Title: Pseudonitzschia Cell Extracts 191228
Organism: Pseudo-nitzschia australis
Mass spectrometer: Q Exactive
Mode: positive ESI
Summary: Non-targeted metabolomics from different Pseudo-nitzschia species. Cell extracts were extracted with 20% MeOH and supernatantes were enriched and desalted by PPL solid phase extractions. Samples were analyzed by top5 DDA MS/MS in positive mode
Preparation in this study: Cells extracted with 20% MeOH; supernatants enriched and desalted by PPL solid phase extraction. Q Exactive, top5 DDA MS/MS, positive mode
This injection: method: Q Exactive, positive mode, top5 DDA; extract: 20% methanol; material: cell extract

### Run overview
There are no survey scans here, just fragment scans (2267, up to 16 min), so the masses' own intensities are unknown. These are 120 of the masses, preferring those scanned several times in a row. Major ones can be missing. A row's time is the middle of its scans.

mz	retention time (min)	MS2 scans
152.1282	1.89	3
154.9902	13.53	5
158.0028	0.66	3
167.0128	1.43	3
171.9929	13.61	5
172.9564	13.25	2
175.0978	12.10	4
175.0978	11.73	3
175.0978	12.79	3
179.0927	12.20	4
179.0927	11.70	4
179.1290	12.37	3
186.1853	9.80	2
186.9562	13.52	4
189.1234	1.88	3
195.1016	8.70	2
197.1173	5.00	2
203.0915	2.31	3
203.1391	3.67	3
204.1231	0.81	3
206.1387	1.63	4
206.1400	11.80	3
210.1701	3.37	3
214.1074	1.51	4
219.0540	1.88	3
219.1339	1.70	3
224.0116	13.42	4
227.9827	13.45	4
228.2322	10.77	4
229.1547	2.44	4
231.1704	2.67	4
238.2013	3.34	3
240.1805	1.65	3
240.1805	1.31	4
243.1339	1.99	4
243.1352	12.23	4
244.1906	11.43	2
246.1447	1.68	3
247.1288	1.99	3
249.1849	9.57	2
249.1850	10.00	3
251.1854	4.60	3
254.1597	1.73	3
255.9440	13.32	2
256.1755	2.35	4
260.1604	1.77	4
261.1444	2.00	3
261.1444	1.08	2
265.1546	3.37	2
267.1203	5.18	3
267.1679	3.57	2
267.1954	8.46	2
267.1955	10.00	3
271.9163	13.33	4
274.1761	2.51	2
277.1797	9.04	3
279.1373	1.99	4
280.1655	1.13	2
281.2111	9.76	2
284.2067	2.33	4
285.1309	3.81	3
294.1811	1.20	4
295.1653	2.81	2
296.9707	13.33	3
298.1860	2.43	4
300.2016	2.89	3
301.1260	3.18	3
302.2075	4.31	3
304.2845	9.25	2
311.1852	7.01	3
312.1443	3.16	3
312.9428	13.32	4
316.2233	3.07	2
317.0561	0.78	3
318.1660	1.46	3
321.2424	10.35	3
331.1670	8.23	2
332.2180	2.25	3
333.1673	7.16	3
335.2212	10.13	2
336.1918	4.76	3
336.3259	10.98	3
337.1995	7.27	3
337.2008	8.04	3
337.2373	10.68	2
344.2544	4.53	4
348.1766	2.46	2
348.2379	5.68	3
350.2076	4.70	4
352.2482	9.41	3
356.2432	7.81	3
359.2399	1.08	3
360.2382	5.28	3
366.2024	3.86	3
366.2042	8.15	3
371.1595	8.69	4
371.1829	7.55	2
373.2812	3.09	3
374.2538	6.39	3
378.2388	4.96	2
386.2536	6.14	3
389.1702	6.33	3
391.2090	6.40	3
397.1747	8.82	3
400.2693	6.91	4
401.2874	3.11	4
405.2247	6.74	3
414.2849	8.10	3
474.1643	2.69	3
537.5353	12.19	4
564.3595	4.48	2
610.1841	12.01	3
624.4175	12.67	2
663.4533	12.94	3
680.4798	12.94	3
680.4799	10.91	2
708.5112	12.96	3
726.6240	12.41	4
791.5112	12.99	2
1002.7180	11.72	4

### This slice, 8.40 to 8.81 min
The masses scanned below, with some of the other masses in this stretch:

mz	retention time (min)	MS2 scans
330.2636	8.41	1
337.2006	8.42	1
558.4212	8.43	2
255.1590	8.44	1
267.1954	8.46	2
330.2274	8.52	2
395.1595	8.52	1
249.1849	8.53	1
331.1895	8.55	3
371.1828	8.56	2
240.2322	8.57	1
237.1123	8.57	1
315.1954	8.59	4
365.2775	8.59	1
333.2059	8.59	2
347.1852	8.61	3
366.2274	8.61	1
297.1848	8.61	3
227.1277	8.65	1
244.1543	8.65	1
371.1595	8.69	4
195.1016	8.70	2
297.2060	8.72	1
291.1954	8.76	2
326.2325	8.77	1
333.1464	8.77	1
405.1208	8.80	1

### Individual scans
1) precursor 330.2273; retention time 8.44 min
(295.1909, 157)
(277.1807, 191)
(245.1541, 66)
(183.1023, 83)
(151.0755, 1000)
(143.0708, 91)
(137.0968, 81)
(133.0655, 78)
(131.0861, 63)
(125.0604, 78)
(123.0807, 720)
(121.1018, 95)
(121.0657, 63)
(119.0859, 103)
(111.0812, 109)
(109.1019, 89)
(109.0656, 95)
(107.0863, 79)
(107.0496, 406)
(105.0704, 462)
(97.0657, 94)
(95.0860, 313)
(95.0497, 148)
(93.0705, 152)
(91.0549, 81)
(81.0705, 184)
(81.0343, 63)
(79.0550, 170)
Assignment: C17H32NO5+; most likely C17H28O5 as [M+NH4]+. No structure assigned.
Peak formulas, by exact mass:
79.0550 C6H7+
81.0343 C5H5O+
81.0705 C6H9+
91.0549 C7H7+
93.0705 C7H9+
95.0497 C6H7O+
95.0860 C7H11+
97.0657 C6H9O+
105.0704 C8H9+
107.0496 C7H7O+
107.0863 C8H11+
109.0656 C7H9O+
109.1019 C8H13+
111.0812 C7H11O+
119.0859 C9H11+
121.0657 C8H9O+
121.1018 C9H13+
123.0807 C8H11O+
125.0604 C7H9O2+
131.0861 C10H11+
133.0655 C9H9O+
137.0968 C9H13O+
143.0708 C7H11O3+
151.0755 C9H11O2+
183.1023 C10H15O3+
245.1541 C16H21O2+
277.1807 C17H25O3+ (2 H2O + NH3 lost)
295.1909 C17H27O4+ (H2O + NH3 lost)

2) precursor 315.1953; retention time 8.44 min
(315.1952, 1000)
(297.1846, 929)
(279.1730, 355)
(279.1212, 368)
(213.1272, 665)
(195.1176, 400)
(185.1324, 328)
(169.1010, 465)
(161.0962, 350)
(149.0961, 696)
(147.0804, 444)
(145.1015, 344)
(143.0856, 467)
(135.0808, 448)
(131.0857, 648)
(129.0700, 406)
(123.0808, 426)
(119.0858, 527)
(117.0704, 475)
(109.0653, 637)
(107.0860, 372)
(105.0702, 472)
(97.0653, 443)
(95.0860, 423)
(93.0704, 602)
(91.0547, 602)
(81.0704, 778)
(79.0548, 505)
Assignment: Ion formula C20H27O3+; adduct and structure open.
Peak formulas, by exact mass:
79.0548 C6H7+
81.0704 C6H9+
91.0547 C7H7+
93.0704 C7H9+
95.0860 C7H11+
97.0653 C6H9O+
105.0702 C8H9+
107.0860 C8H11+
109.0653 C7H9O+
117.0704 C9H9+
119.0858 C9H11+
123.0808 C8H11O+
129.0700 C10H9+
131.0857 C10H11+
135.0808 C9H11O+
143.0856 C11H11+
145.1015 C11H13+
147.0804 C10H11O+
149.0961 C10H13O+
161.0962 C11H13O+
169.1010 C13H13+
185.1324 C14H17+
195.1176 C15H15+
213.1272 C15H17O+
297.1846 C20H25O2+ (H2O lost)
315.1952 C20H27O3+ (precursor)

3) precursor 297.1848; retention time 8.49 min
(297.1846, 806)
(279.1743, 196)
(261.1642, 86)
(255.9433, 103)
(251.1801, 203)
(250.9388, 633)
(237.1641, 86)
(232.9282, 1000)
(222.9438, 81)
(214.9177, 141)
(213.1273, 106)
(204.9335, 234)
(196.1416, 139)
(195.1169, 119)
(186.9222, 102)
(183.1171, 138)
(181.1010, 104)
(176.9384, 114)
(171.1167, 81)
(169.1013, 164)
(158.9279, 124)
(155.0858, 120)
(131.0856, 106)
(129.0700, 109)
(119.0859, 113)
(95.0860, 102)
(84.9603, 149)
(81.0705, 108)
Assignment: Best ion formula, uncertain: C20H25O2+. Some main peaks are unassigned, so the spectrum may be mixed.

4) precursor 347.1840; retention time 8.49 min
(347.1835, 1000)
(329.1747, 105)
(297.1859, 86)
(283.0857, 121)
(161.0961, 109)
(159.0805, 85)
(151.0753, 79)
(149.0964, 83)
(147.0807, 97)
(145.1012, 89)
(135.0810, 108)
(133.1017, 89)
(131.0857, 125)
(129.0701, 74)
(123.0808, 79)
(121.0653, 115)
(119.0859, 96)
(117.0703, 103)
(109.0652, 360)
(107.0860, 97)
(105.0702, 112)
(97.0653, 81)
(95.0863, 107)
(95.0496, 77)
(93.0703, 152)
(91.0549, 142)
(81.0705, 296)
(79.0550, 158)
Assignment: Precursor loses H2O to 329.1747. Low-mass fragments fit 149.0964 C10H13O+, 145.1012 C11H13+, 135.0810 C9H11O+, 133.1017 C10H13+, 131.0857 C10H11+, 129.0701 C10H9+, 123.0808 C8H11O+, 121.0653 C8H9O+, 119.0859 C9H11+, 117.0703 C9H9+, 109.0652 C7H9O+, 107.0860 C8H11+, 105.0702 C8H9+, 97.0653 C6H9O+, 95.0496 C6H7O+, 93.0703 C7H9+, 91.0549 C7H7+, 81.0705 C6H9+. Possible markers: 91.0549 (benzyl or tropylium).

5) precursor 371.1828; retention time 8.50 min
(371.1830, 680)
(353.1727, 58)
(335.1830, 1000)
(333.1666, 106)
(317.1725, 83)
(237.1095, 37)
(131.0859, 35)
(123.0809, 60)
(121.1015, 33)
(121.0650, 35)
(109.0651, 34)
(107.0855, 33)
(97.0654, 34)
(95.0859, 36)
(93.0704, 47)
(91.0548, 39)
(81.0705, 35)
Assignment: Best ion formula, uncertain: C20H28NaO5+. The call may need more than this one scan.

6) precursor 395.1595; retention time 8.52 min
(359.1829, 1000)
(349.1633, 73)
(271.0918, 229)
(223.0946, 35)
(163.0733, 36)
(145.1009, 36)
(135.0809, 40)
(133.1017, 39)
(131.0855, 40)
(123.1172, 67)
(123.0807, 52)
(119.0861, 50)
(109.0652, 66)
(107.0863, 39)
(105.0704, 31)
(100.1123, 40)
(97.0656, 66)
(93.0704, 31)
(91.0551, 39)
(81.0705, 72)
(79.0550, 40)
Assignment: Best ion formula, uncertain: C19H29ClNaO5+.
Peak formulas, by exact mass:
81.0705 C6H9+
97.0656 C6H9O+
109.0652 C7H9O+
119.0861 C9H11+
123.0807 C8H11O+
123.1172 C9H15+
131.0855 C10H11+
135.0809 C9H11O+
359.1829 C19H28NaO5+ (HCl lost)

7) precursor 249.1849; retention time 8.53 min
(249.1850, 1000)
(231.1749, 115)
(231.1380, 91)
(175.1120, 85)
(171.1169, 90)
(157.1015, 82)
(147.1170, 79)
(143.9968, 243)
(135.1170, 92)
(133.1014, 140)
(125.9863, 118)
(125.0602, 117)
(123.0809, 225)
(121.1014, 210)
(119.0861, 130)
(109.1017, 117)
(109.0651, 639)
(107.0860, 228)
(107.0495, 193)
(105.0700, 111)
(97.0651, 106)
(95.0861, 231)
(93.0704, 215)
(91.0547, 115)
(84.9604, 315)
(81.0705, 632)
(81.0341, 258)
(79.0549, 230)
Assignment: Ion formula C16H25O2+; adduct and structure open.
Peak formulas, by exact mass:
79.0549 C6H7+
81.0341 C5H5O+
81.0705 C6H9+
91.0547 C7H7+
93.0704 C7H9+
95.0861 C7H11+
97.0651 C6H9O+
105.0700 C8H9+
107.0495 C7H7O+
107.0860 C8H11+
109.0651 C7H9O+
109.1017 C8H13+
119.0861 C9H11+
121.1014 C9H13+
123.0809 C8H11O+
125.0602 C7H9O2+
133.1014 C10H13+
135.1170 C10H15+
147.1170 C11H15+
171.1169 C13H15+
175.1120 C12H15O+ (C4H10O lost)
231.1749 C16H23O+ (H2O lost)
249.1850 C16H25O2+ (precursor)

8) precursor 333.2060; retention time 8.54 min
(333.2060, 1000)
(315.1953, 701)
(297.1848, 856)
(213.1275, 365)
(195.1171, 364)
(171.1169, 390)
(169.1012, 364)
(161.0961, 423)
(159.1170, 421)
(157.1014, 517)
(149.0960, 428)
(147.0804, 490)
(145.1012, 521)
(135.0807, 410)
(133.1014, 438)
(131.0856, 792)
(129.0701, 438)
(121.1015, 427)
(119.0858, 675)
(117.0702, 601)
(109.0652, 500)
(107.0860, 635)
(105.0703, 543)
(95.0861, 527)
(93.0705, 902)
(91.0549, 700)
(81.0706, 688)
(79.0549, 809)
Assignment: Ion formula C20H29O4+; adduct and structure open.
Peak formulas, by exact mass:
79.0549 C6H7+
81.0706 C6H9+
91.0549 C7H7+
93.0705 C7H9+
95.0861 C7H11+
105.0703 C8H9+
107.0860 C8H11+
109.0652 C7H9O+
117.0702 C9H9+
119.0858 C9H11+
121.1015 C9H13+
129.0701 C10H9+
131.0856 C10H11+
133.1014 C10H13+
135.0807 C9H11O+
145.1012 C11H13+
147.0804 C10H11O+
149.0960 C10H13O+
157.1014 C12H13+
159.1170 C12H15+
161.0961 C11H13O+
169.1012 C13H13+
171.1169 C13H15+
213.1275 C15H17O+
297.1848 C20H25O2+ (2 H2O lost)
315.1953 C20H27O3+ (H2O lost)
333.2060 C20H29O4+ (precursor)

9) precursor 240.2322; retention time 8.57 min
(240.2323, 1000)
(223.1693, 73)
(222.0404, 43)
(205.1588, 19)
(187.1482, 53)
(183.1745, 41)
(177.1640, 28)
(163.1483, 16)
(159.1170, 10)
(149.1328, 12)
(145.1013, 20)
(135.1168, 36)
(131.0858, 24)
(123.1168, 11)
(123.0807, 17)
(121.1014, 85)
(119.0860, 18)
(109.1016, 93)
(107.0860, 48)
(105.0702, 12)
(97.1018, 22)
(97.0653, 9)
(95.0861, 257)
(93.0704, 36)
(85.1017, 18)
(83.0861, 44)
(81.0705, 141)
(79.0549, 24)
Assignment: Ion formula C15H30NO+; adduct and structure open.
Peak formulas, by exact mass:
79.0549 C6H7+
81.0705 C6H9+
83.0861 C6H11+
85.1017 C6H13+
93.0704 C7H9+
95.0861 C7H11+
97.1018 C7H13+
105.0702 C8H9+
107.0860 C8H11+
109.1016 C8H13+
119.0860 C9H11+
121.1014 C9H13+
123.0807 C8H11O+
123.1168 C9H15+
163.1483 C12H19+
177.1640 C13H21+
183.1745 C12H23O+ (C3H7N lost)
240.2323 C15H30NO+ (precursor)

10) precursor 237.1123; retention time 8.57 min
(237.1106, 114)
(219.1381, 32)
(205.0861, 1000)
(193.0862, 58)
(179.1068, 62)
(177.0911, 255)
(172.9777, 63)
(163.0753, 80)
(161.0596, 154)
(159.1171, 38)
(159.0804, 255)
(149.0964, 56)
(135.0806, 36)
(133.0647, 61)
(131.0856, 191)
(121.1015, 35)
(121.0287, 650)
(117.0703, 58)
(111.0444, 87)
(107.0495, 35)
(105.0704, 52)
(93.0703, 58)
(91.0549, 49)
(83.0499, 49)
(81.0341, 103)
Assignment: Ion formula C13H17O4+; adduct and structure open.
Structure candidates for C13H16O4 [M+H]+, most likely first:
COC(=O)CCCCC(=O)C=Cc1ccco1 (in silico): 0.08
COC(=O)C1CC(C)C(=O)CC1c1ccco1: 0.05
none of these: 0.87
Peak formulas, by exact mass:
81.0341 C5H5O+
83.0499 C5H7O+
91.0549 C7H7+
93.0703 C7H9+
105.0704 C8H9+
111.0444 C6H7O2+
117.0703 C9H9+
121.0287 C7H5O2+
131.0856 C10H11+
133.0647 C9H9O+
149.0964 C10H13O+ (C3H4O3 lost)
159.0804 C11H11O+ (C2H6O3 lost)
161.0596 C10H9O2+ (C3H8O2 lost)
163.0753 C10H11O2+ (C3H6O2 lost)
177.0911 C11H13O2+ (C2H4O2 lost)
179.1068 C11H15O2+ (C2H2O2 lost)
193.0862 C11H13O3+ (C2H4O lost)
205.0861 C12H13O3+ (CH4O lost)
237.1106 C13H17O4+ (precursor)

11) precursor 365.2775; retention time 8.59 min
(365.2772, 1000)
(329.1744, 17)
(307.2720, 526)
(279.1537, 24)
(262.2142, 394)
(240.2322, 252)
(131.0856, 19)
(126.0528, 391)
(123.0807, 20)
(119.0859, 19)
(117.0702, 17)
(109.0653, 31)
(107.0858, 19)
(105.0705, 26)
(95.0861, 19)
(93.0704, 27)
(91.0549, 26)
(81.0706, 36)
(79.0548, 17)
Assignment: Lauramidopropyl betaine, CCCCCCCCCCCC(=O)NCCC[N+](C)(C)CC(=O)[O-] or a close isomer (C19H38N2O3, [M+Na]+). Likely class: Carboxylic acids and derivatives.
Peak formulas, by exact mass:
81.0706 C6H9+
91.0549 C7H7+
93.0704 C7H9+
105.0705 C8H9+
109.0653 C7H9O+
126.0528 C4H9NNaO2+
240.2322 C15H30NO+
262.2142 C15H29NNaO+
307.2720 C17H36N2NaO+ (C2H2O2 lost)
365.2772 C19H38N2NaO3+ (precursor)

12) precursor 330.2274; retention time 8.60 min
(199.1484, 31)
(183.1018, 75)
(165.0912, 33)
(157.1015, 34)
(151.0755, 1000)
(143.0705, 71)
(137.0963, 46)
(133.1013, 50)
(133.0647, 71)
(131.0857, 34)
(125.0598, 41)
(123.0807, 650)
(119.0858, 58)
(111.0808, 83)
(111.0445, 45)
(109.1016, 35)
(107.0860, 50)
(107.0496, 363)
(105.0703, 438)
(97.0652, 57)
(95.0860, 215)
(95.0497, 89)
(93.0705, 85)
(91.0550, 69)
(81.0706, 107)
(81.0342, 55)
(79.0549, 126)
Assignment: C17H32NO5+; most likely C17H28O5 as [M+NH4]+. No structure assigned.
Peak formulas, by exact mass:
79.0549 C6H7+
81.0342 C5H5O+
81.0706 C6H9+
91.0550 C7H7+
93.0705 C7H9+
95.0497 C6H7O+
95.0860 C7H11+
97.0652 C6H9O+
105.0703 C8H9+
107.0496 C7H7O+
107.0860 C8H11+
111.0445 C6H7O2+
111.0808 C7H11O+
119.0858 C9H11+
123.0807 C8H11O+
125.0598 C7H9O2+
133.0647 C9H9O+
133.1013 C10H13+
137.0963 C9H13O+
143.0705 C7H11O3+
151.0755 C9H11O2+
183.1018 C10H15O3+

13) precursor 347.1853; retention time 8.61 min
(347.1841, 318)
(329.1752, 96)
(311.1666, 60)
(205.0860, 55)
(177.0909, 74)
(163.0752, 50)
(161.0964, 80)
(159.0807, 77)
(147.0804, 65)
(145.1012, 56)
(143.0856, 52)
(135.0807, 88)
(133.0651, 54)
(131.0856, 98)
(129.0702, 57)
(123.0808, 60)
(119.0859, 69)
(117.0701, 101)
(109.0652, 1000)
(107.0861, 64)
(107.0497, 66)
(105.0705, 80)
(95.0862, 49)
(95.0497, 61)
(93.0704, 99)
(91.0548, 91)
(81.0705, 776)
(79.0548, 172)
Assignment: Ion formula C20H27O5+; adduct and structure open.
Peak formulas, by exact mass:
79.0548 C6H7+
81.0705 C6H9+
91.0548 C7H7+
93.0704 C7H9+
95.0497 C6H7O+
95.0862 C7H11+
105.0705 C8H9+
107.0497 C7H7O+
107.0861 C8H11+
109.0652 C7H9O+
117.0701 C9H9+
119.0859 C9H11+
123.0808 C8H11O+
129.0702 C10H9+
131.0856 C10H11+
133.0651 C9H9O+
135.0807 C9H11O+
143.0856 C11H11+
145.1012 C11H13+
147.0804 C10H11O+
159.0807 C11H11O+
161.0964 C11H13O+
163.0752 C10H11O2+
177.0909 C11H13O2+
205.0860 C12H13O3+
329.1752 C20H25O4+ (H2O lost)
347.1841 C20H27O5+ (precursor)

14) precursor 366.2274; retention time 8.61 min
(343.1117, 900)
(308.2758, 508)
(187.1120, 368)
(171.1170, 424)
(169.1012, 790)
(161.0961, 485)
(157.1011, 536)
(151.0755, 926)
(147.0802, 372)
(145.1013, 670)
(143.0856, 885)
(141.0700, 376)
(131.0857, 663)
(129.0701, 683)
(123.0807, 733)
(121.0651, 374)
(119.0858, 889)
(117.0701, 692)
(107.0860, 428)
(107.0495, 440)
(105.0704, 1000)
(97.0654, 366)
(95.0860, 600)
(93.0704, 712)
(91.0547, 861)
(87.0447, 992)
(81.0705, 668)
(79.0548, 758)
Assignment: C20H32NO5+; most likely C20H28O5 as [M+NH4]+. No structure assigned.
Structure candidates for C20H28O5 [M+NH4]+, most likely first:
CCC=CCC1C(=O)C=CC1(CCCCC1CCC(=O)O1)OC(C)=O: 0.32
none of these: 0.68
Peak formulas, by exact mass:
79.0548 C6H7+
81.0705 C6H9+
87.0447 C4H7O2+
91.0547 C7H7+
93.0704 C7H9+
95.0860 C7H11+
97.0654 C6H9O+
105.0704 C8H9+
107.0495 C7H7O+
107.0860 C8H11+
117.0701 C9H9+
119.0858 C9H11+
121.0651 C8H9O+
123.0807 C8H11O+
129.0701 C10H9+
131.0857 C10H11+
141.0700 C11H9+
143.0856 C11H11+
145.1013 C11H13+
147.0802 C10H11O+
151.0755 C9H11O2+
157.1011 C12H13+
161.0961 C11H13O+
169.1012 C13H13+
171.1170 C13H15+
187.1120 C13H15O+

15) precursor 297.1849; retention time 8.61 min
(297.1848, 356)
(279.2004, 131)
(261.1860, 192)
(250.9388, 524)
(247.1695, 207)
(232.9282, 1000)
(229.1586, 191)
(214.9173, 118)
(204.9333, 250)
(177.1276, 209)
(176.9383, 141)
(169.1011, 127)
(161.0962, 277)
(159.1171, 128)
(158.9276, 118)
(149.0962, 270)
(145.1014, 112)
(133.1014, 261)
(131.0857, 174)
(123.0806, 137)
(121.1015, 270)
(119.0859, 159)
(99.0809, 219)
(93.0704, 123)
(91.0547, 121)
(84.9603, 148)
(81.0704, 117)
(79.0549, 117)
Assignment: Best ion formula, uncertain: C20H25O2+. Likely class: Steroids and steroid derivatives.
Peak formulas, by exact mass:
79.0549 C6H7+
81.0704 C6H9+
91.0547 C7H7+
93.0704 C7H9+
99.0809 C6H11O+
119.0859 C9H11+
121.1015 C9H13+
123.0806 C8H11O+
131.0857 C10H11+
133.1014 C10H13+
145.1014 C11H13+
149.0962 C10H13O+
159.1171 C12H15+
161.0962 C11H13O+
169.1011 C13H13+
177.1276 C12H17O+
229.1586 C16H21O+ (C4H4O lost)
247.1695 C16H23O2+ (C4H2 lost)
297.1848 C20H25O2+ (precursor)

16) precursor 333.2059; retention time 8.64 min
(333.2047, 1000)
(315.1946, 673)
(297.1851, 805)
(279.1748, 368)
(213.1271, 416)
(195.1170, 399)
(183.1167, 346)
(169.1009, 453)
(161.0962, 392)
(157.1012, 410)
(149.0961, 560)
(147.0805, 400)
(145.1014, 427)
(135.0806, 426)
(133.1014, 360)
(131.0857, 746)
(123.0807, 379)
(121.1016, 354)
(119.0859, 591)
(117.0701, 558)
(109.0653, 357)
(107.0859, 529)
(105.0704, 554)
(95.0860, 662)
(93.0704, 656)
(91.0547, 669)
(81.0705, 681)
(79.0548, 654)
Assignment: Ion formula C20H29O4+; adduct and structure open.
Peak formulas, by exact mass:
79.0548 C6H7+
81.0705 C6H9+
91.0547 C7H7+
93.0704 C7H9+
95.0860 C7H11+
105.0704 C8H9+
107.0859 C8H11+
109.0653 C7H9O+
117.0701 C9H9+
119.0859 C9H11+
121.1016 C9H13+
123.0807 C8H11O+
131.0857 C10H11+
133.1014 C10H13+
135.0806 C9H11O+
145.1014 C11H13+
147.0805 C10H11O+
149.0961 C10H13O+
157.1012 C12H13+
161.0962 C11H13O+
169.1009 C13H13+
183.1167 C14H15+
213.1271 C15H17O+
279.1748 C20H23O+ (3 H2O lost)
297.1851 C20H25O2+ (2 H2O lost)
333.2047 C20H29O4+ (precursor)

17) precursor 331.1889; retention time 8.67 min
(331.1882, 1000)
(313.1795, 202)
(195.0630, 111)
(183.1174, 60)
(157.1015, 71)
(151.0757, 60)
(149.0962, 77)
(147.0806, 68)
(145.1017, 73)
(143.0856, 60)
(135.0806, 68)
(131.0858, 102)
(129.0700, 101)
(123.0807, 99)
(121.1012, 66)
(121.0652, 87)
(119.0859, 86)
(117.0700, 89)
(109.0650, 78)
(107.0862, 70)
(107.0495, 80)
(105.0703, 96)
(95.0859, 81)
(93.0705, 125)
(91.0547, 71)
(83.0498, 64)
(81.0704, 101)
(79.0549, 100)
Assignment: Best ion formula, uncertain: C18H28NaO4+. The call may need more than this one scan.
Peak formulas, by exact mass:
79.0549 C6H7+
81.0704 C6H9+
83.0498 C5H7O+
91.0547 C7H7+
93.0705 C7H9+
95.0859 C7H11+
105.0703 C8H9+
107.0495 C7H7O+
107.0862 C8H11+
109.0650 C7H9O+
117.0700 C9H9+
119.0859 C9H11+
121.0652 C8H9O+
121.1012 C9H13+
123.0807 C8H11O+
129.0700 C10H9+
131.0858 C10H11+
135.0806 C9H11O+
143.0856 C11H11+
145.1017 C11H13+
147.0806 C10H11O+
149.0962 C10H13O+
151.0757 C9H11O2+
157.1015 C12H13+
195.0630 C8H12NaO4+
331.1882 C18H28NaO4+ (precursor)

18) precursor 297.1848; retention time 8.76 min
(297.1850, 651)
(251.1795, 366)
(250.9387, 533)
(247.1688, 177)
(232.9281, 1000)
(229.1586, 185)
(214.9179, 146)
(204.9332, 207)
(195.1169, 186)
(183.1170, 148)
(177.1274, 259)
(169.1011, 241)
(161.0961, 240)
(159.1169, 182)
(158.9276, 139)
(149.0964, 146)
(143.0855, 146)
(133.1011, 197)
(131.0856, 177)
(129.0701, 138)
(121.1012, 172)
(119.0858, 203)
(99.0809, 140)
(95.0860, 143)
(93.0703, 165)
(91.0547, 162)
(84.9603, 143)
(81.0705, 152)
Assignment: Best ion formula, uncertain: C20H25O2+.
Peak formulas, by exact mass:
81.0705 C6H9+
91.0547 C7H7+
93.0703 C7H9+
95.0860 C7H11+
99.0809 C6H11O+
119.0858 C9H11+
121.1012 C9H13+
129.0701 C10H9+
131.0856 C10H11+
133.1011 C10H13+
143.0855 C11H11+
149.0964 C10H13O+
159.1169 C12H15+
161.0961 C11H13O+
169.1011 C13H13+
177.1274 C12H17O+
183.1170 C14H15+
195.1169 C15H15+
229.1586 C16H21O+ (C4H4O lost)
247.1688 C16H23O2+ (C4H2 lost)
251.1795 C19H23+ (CH2O2 lost)
297.1850 C20H25O2+ (precursor)

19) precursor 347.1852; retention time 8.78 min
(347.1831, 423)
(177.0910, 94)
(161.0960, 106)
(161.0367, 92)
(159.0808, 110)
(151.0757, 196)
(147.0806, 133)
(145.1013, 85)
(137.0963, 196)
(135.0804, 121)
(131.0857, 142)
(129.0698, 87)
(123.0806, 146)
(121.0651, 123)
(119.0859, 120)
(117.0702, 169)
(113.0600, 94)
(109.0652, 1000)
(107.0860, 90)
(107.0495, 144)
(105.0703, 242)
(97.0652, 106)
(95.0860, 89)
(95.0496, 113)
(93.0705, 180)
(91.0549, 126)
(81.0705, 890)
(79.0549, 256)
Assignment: Ion formula C20H27O5+; adduct and structure open.
Peak formulas, by exact mass:
79.0549 C6H7+
81.0705 C6H9+
91.0549 C7H7+
93.0705 C7H9+
95.0496 C6H7O+
95.0860 C7H11+
97.0652 C6H9O+
105.0703 C8H9+
107.0495 C7H7O+
107.0860 C8H11+
109.0652 C7H9O+
113.0600 C6H9O2+
117.0702 C9H9+
119.0859 C9H11+
121.0651 C8H9O+
123.0806 C8H11O+
129.0698 C10H9+
131.0857 C10H11+
135.0804 C9H11O+
137.0963 C9H13O+
145.1013 C11H13+
147.0806 C10H11O+
151.0757 C9H11O2+
159.0808 C11H11O+
161.0960 C11H13O+
177.0910 C11H13O2+
347.1831 C20H27O5+ (precursor)

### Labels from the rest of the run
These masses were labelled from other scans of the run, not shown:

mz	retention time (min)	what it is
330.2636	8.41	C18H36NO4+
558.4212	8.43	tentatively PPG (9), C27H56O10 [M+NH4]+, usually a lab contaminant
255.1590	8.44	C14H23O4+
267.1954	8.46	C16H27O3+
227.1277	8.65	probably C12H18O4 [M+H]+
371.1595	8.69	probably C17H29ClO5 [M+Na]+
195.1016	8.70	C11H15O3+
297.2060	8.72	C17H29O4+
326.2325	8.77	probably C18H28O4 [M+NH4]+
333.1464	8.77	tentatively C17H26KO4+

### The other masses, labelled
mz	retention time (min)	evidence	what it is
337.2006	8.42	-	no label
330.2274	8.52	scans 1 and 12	probably C17H28O5 [M+NH4]+
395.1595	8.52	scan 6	tentatively C19H29ClNaO5+
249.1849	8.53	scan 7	C16H25O2+
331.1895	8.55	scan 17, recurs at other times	tentatively C18H28NaO4+ (perhaps background, or a peak's tail)
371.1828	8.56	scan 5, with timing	probably [M+Na]+ of the molecule that gives 366.2274 (C20H28O5)
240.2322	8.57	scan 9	C15H30NO+
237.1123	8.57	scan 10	C13H17O4+
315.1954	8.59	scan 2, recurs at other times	C20H27O3+ (perhaps background, or a peak's tail)
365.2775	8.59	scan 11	Lauramidopropyl betaine or an isomer, C19H38N2O3 [M+Na]+, usually a lab contaminant
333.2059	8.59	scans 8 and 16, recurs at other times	C20H29O4+ (perhaps background, or a peak's tail)
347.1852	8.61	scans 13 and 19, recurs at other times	C20H27O5+ (perhaps background, or a peak's tail)
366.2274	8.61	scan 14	probably C20H28O5 [M+NH4]+
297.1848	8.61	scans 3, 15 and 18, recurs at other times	tentatively C20H25O2+ (the spectrum may be mixed) (perhaps background, or a peak's tail)
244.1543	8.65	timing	probably [M+NH4]+ of the molecule that gives 227.1277 (C12H18O4)
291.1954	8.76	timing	probably [M+H-H2O]+ of the molecule that gives 326.2325 (C18H28O4)
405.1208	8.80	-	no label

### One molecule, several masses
- At 8.61 min, 2 masses probably come from one molecule, C20H28O5: 366.2274 [M+NH4]+ and 371.1828 [M+Na]+.
- At 8.65 min, 2 masses probably come from one molecule, C12H18O4: 227.1277 [M+H]+ and 244.1543 [M+NH4]+.
- At 8.77 min, 2 masses probably come from one molecule, C18H28O4: 326.2325 [M+NH4]+ and 291.1954 [M+H-H2O]+.